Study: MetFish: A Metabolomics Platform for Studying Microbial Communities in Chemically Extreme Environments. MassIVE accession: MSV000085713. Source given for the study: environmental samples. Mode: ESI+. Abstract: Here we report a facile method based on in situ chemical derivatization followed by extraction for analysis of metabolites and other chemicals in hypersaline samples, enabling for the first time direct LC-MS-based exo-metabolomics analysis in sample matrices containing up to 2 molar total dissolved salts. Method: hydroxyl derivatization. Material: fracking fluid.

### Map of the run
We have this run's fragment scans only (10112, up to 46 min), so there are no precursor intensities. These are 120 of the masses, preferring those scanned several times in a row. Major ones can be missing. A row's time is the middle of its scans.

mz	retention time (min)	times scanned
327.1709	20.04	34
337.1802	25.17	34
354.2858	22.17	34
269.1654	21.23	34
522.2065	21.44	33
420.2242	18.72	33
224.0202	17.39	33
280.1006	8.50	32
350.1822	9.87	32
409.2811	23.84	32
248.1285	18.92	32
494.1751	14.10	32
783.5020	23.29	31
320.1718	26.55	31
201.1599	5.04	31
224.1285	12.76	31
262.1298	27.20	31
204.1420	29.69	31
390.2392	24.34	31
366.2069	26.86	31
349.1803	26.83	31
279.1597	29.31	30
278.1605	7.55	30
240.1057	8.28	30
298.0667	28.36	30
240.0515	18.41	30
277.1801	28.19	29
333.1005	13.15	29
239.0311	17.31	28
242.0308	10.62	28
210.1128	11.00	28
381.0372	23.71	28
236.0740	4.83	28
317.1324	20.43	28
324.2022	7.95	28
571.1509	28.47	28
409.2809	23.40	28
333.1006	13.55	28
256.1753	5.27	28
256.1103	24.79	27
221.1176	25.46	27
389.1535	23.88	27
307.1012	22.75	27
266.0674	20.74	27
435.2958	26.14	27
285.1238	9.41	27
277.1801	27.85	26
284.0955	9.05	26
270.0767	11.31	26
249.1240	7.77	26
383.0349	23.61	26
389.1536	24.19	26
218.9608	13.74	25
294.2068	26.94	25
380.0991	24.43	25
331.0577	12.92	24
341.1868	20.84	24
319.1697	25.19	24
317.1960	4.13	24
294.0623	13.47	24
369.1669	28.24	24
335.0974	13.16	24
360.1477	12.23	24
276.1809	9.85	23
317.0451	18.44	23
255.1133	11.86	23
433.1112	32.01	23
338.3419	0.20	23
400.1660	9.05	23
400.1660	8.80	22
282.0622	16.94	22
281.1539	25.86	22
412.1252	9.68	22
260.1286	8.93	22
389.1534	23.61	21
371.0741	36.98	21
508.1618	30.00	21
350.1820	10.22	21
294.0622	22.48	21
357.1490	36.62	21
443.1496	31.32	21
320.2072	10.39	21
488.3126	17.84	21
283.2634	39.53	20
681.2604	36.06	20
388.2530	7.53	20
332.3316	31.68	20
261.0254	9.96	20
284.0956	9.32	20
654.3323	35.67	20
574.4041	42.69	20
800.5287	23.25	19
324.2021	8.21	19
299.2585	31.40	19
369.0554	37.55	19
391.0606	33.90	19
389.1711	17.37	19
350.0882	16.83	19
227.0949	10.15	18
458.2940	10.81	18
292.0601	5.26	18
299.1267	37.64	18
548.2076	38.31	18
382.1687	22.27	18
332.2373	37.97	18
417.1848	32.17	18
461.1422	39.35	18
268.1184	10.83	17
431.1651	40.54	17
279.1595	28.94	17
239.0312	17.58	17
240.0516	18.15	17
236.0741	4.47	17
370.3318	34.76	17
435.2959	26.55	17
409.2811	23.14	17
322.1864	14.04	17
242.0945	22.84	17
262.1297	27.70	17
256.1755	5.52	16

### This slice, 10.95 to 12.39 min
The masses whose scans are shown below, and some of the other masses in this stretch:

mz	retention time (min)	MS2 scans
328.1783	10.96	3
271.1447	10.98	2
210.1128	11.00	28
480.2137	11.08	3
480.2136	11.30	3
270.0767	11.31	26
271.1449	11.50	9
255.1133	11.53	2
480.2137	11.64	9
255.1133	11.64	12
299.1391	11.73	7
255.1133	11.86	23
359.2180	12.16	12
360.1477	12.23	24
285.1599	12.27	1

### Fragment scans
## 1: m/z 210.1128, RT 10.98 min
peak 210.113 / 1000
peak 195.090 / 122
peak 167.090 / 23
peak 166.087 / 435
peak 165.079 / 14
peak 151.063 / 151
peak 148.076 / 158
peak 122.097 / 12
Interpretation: Likely formula C11H15NO3 ([M+H]+, ion C11H16NO3+). Class: Benzene and substituted derivatives.
Candidates for C11H15NO3 [M+H]+, with the chance of each: 20% 2-hydroxyethyl 4-(dimethylamino)benzoate, CN(C)c1ccc(C(=O)OCCO)cc1 (in silico); 80% none of these
Assigned peaks: 148.076 C9H10NO+; 151.063 C8H9NO2+•; 166.087 C9H12NO2+; 195.090 C10H13NO3+•; 210.113 precursor

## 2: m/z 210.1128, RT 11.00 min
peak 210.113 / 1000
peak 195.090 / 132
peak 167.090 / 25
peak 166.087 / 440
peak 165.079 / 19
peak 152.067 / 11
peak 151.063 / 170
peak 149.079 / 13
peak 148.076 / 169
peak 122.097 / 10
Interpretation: Likely formula C11H15NO3 ([M+H]+, ion C11H16NO3+). Class: Benzene and substituted derivatives.
Candidates for C11H15NO3 [M+H]+, with the chance of each: 20% 2-hydroxyethyl 4-(dimethylamino)benzoate, CN(C)c1ccc(C(=O)OCCO)cc1 (in silico); 80% none of these
Assigned peaks: 148.076 C9H10NO+; 151.063 C8H9NO2+•; 166.087 C9H12NO2+; 195.090 C10H13NO3+•; 210.113 precursor

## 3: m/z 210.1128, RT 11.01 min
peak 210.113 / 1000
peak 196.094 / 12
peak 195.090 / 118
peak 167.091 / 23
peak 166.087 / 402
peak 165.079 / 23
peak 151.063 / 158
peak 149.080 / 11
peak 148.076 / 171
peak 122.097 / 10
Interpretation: Likely formula C11H15NO3 ([M+H]+, ion C11H16NO3+). Class: Benzene and substituted derivatives.
Candidates for C11H15NO3 [M+H]+, with the chance of each: 20% 2-hydroxyethyl 4-(dimethylamino)benzoate, CN(C)c1ccc(C(=O)OCCO)cc1 (in silico); 80% none of these
Assigned peaks: 148.076 C9H10NO+; 151.063 C8H9NO2+•; 166.087 C9H12NO2+; 195.090 C10H13NO3+•; 210.113 precursor

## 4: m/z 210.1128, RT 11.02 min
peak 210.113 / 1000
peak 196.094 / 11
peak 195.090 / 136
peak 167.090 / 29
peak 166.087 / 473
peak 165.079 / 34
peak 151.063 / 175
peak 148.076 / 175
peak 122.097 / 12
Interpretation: Likely formula C11H15NO3 ([M+H]+, ion C11H16NO3+). Class: Benzene and substituted derivatives.
Candidates for C11H15NO3 [M+H]+, with the chance of each: 20% 2-hydroxyethyl 4-(dimethylamino)benzoate, CN(C)c1ccc(C(=O)OCCO)cc1 (in silico); 80% none of these
Assigned peaks: 148.076 C9H10NO+; 151.063 C8H9NO2+•; 166.087 C9H12NO2+; 195.090 C10H13NO3+•; 210.113 precursor

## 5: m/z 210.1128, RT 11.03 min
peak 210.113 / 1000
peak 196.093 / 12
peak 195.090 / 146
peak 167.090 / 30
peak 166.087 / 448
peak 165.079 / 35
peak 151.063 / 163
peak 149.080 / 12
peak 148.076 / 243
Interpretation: Likely formula C11H15NO3 ([M+H]+, ion C11H16NO3+).
Candidates for C11H15NO3 [M+H]+, with the chance of each: 20% 2-hydroxyethyl 4-(dimethylamino)benzoate, CN(C)c1ccc(C(=O)OCCO)cc1 (in silico); 80% none of these
Assigned peaks: 148.076 C9H10NO+; 151.063 C8H9NO2+•; 166.087 C9H12NO2+; 195.090 C10H13NO3+•; 210.113 precursor

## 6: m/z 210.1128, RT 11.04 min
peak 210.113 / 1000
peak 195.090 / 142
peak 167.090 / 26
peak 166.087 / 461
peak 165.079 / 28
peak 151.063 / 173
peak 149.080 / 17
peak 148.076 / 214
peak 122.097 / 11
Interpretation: Likely formula C11H15NO3 ([M+H]+, ion C11H16NO3+). Class: Benzene and substituted derivatives.
Candidates for C11H15NO3 [M+H]+, with the chance of each: 20% 2-hydroxyethyl 4-(dimethylamino)benzoate, CN(C)c1ccc(C(=O)OCCO)cc1 (in silico); 80% none of these
Assigned peaks: 148.076 C9H10NO+; 151.063 C8H9NO2+•; 166.087 C9H12NO2+; 195.090 C10H13NO3+•; 210.113 precursor

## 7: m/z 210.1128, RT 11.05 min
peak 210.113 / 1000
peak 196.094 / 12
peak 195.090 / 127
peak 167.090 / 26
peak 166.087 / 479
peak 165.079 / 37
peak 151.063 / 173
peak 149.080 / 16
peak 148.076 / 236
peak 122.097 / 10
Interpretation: Likely formula C11H15NO3 ([M+H]+, ion C11H16NO3+). Class: Benzene and substituted derivatives.
Candidates for C11H15NO3 [M+H]+, with the chance of each: 20% 2-hydroxyethyl 4-(dimethylamino)benzoate, CN(C)c1ccc(C(=O)OCCO)cc1 (in silico); 80% none of these
Assigned peaks: 148.076 C9H10NO+; 151.063 C8H9NO2+•; 166.087 C9H12NO2+; 195.090 C10H13NO3+•; 210.113 precursor

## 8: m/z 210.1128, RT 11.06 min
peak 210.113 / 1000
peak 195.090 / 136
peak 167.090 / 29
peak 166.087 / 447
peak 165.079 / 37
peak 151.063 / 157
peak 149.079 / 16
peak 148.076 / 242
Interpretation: Likely formula C11H15NO3 ([M+H]+, ion C11H16NO3+). Class: Benzene and substituted derivatives.
Candidates for C11H15NO3 [M+H]+, with the chance of each: 20% 2-hydroxyethyl 4-(dimethylamino)benzoate, CN(C)c1ccc(C(=O)OCCO)cc1 (in silico); 80% none of these
Assigned peaks: 148.076 C9H10NO+; 151.063 C8H9NO2+•; 166.087 C9H12NO2+; 195.090 C10H13NO3+•; 210.113 precursor

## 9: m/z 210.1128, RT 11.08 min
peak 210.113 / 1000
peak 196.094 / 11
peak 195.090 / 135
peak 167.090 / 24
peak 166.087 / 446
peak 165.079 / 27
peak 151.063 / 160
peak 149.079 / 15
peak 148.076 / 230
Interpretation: Likely formula C11H15NO3 ([M+H]+, ion C11H16NO3+). Class: Benzene and substituted derivatives.
Candidates for C11H15NO3 [M+H]+, with the chance of each: 20% 2-hydroxyethyl 4-(dimethylamino)benzoate, CN(C)c1ccc(C(=O)OCCO)cc1 (in silico); 80% none of these
Assigned peaks: 148.076 C9H10NO+; 151.063 C8H9NO2+•; 166.087 C9H12NO2+; 195.090 C10H13NO3+•; 210.113 precursor

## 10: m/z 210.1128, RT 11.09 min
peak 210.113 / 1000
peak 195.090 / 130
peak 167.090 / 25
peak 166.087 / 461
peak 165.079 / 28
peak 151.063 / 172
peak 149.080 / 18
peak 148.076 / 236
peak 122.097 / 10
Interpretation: Likely formula C11H15NO3 ([M+H]+, ion C11H16NO3+). Class: Benzene and substituted derivatives.
Candidates for C11H15NO3 [M+H]+, with the chance of each: 20% 2-hydroxyethyl 4-(dimethylamino)benzoate, CN(C)c1ccc(C(=O)OCCO)cc1 (in silico); 80% none of these
Assigned peaks: 148.076 C9H10NO+; 151.063 C8H9NO2+•; 166.087 C9H12NO2+; 195.090 C10H13NO3+•; 210.113 precursor

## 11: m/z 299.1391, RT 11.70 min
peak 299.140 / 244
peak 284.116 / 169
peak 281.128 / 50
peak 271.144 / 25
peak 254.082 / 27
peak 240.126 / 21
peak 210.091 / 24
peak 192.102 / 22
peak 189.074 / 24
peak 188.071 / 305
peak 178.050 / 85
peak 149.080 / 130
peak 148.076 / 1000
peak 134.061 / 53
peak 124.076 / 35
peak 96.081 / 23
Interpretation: C17H19N2O3+ fits the precursor's mass; [M+H]+ of C17H18N2O3. Structure not assigned.
Assigned peaks: 134.061 C8H8NO+; 148.076 C9H10NO+; 178.050 C9H8NO3+; 188.071 C11H10NO2+; 284.116 C16H16N2O3+•; 299.140 precursor

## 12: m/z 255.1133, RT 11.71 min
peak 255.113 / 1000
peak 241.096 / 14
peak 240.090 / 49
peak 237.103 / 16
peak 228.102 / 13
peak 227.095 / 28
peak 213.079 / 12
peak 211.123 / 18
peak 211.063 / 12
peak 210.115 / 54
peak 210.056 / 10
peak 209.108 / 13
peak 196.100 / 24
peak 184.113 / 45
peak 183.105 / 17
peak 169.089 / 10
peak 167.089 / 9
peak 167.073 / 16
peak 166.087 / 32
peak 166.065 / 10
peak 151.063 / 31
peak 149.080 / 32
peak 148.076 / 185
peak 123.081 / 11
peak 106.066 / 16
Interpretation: Ion formula C15H15N2O2+; adduct and structure open.
Assigned peaks: 106.066 C7H8N+; 123.081 C8H11O+; 148.076 C9H10NO+; 151.063 C8H9NO2+•; 166.065 C12H8N+; 166.087 C9H12NO2+; 184.113 C13H14N+; 196.100 C13H12N2+•; 209.108 C14H13N2+; 210.056 C13H8NO2+; 227.095 C14H13NO2+•; 228.102 C14H14NO2+; 237.103 C15H13N2O+; 240.090 C14H12N2O2+•; 255.113 precursor

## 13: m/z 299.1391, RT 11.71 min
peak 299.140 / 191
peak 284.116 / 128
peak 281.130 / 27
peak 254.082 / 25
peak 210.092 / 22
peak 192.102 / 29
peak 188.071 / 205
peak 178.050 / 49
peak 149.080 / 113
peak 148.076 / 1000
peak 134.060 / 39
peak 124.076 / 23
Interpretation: Formula only (level 4): C17H18N2O3, [M+H]+.
Assigned peaks: 148.076 C9H10NO+; 178.050 C9H8NO3+; 188.071 C11H10NO2+; 284.116 C16H16N2O3+•; 299.140 precursor

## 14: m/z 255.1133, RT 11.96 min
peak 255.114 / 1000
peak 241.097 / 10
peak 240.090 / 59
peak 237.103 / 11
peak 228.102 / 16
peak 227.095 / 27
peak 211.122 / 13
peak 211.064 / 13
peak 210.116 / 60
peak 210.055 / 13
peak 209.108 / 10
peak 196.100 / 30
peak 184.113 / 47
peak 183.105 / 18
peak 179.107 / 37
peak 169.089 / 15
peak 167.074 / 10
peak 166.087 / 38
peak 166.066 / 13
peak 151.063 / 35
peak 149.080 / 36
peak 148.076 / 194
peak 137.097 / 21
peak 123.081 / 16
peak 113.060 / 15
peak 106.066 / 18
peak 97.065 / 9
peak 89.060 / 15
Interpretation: Ion formula C15H15N2O2+; adduct and structure open.
Assigned peaks: 97.065 C6H9O+; 106.066 C7H8N+; 113.060 C6H9O2+; 123.081 C8H11O+; 148.076 C9H10NO+; 151.063 C8H9NO2+•; 166.066 C12H8N+; 166.087 C9H12NO2+; 184.113 C13H14N+; 196.100 C13H12N2+•; 209.108 C14H13N2+; 210.055 C13H8NO2+; 210.116 C14H14N2+•; 227.095 C14H13NO2+•; 237.103 C15H13N2O+; 240.090 C14H12N2O2+•; 255.114 precursor

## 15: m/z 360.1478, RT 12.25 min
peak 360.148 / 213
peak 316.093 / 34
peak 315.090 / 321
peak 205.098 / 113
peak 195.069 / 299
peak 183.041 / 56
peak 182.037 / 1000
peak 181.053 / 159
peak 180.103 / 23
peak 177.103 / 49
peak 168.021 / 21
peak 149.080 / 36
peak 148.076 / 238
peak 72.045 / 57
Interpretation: Likely formula C19H22ClN3O2 ([M+H]+, ion C19H23ClN3O2+). Class: Benzene and substituted derivatives.
Assigned peaks: 72.045 C3H6NO+; 148.076 C9H10NO+; 177.103 C10H13N2O+; 181.053 C9H10ClN2+; 182.037 C9H9ClNO+; 195.069 C10H12ClN2+; 205.098 C11H13N2O2+; 315.090 C17H16ClN2O2+; 360.148 precursor

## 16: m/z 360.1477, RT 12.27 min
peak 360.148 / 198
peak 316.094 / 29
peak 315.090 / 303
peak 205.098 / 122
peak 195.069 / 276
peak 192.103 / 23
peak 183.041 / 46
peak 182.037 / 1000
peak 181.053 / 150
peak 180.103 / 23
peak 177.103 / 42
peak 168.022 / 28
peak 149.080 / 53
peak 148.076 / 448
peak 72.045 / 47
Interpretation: Likely formula C19H22ClN3O2 ([M+H]+, ion C19H23ClN3O2+). Class: Benzene and substituted derivatives.
Assigned peaks: 72.045 C3H6NO+; 148.076 C9H10NO+; 177.103 C10H13N2O+; 181.053 C9H10ClN2+; 182.037 C9H9ClNO+; 195.069 C10H12ClN2+; 205.098 C11H13N2O2+; 315.090 C17H16ClN2O2+; 360.148 precursor

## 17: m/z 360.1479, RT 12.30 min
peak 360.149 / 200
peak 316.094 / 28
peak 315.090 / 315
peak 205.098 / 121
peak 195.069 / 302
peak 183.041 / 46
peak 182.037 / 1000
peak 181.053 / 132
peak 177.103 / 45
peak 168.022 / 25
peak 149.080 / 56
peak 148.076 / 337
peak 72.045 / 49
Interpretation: Likely formula C19H22ClN3O2 ([M+H]+, ion C19H23ClN3O2+).
Assigned peaks: 72.045 C3H6NO+; 148.076 C9H10NO+; 177.103 C10H13N2O+; 181.053 C9H10ClN2+; 182.037 C9H9ClNO+; 195.069 C10H12ClN2+; 205.098 C11H13N2O2+; 315.090 C17H16ClN2O2+; 360.149 precursor

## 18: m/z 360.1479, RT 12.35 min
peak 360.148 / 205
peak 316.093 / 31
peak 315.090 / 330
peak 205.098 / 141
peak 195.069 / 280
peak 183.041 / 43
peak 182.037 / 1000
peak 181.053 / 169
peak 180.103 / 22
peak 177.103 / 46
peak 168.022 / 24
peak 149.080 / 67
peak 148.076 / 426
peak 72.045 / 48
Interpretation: Likely formula C19H22ClN3O2 ([M+H]+, ion C19H23ClN3O2+). Class: Benzene and substituted derivatives.
Assigned peaks: 72.045 C3H6NO+; 148.076 C9H10NO+; 177.103 C10H13N2O+; 181.053 C9H10ClN2+; 182.037 C9H9ClNO+; 195.069 C10H12ClN2+; 205.098 C11H13N2O2+; 315.090 C17H16ClN2O2+; 360.148 precursor

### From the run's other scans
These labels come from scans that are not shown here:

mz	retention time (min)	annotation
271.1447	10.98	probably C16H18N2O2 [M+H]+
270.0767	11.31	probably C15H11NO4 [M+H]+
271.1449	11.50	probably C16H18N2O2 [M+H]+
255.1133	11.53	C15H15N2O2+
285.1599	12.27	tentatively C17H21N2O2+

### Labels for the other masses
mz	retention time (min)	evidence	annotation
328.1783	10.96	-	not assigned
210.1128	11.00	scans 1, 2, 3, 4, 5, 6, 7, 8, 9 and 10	probably C11H15NO3 [M+H]+
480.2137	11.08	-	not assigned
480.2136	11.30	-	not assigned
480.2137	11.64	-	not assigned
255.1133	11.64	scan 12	C15H15N2O2+
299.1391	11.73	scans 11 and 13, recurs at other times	probably C17H18N2O3 [M+H]+ (perhaps background, or a peak's tail)
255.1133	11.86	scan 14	C15H15N2O2+
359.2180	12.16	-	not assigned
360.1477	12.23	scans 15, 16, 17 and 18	probably C19H22ClN3O2 [M+H]+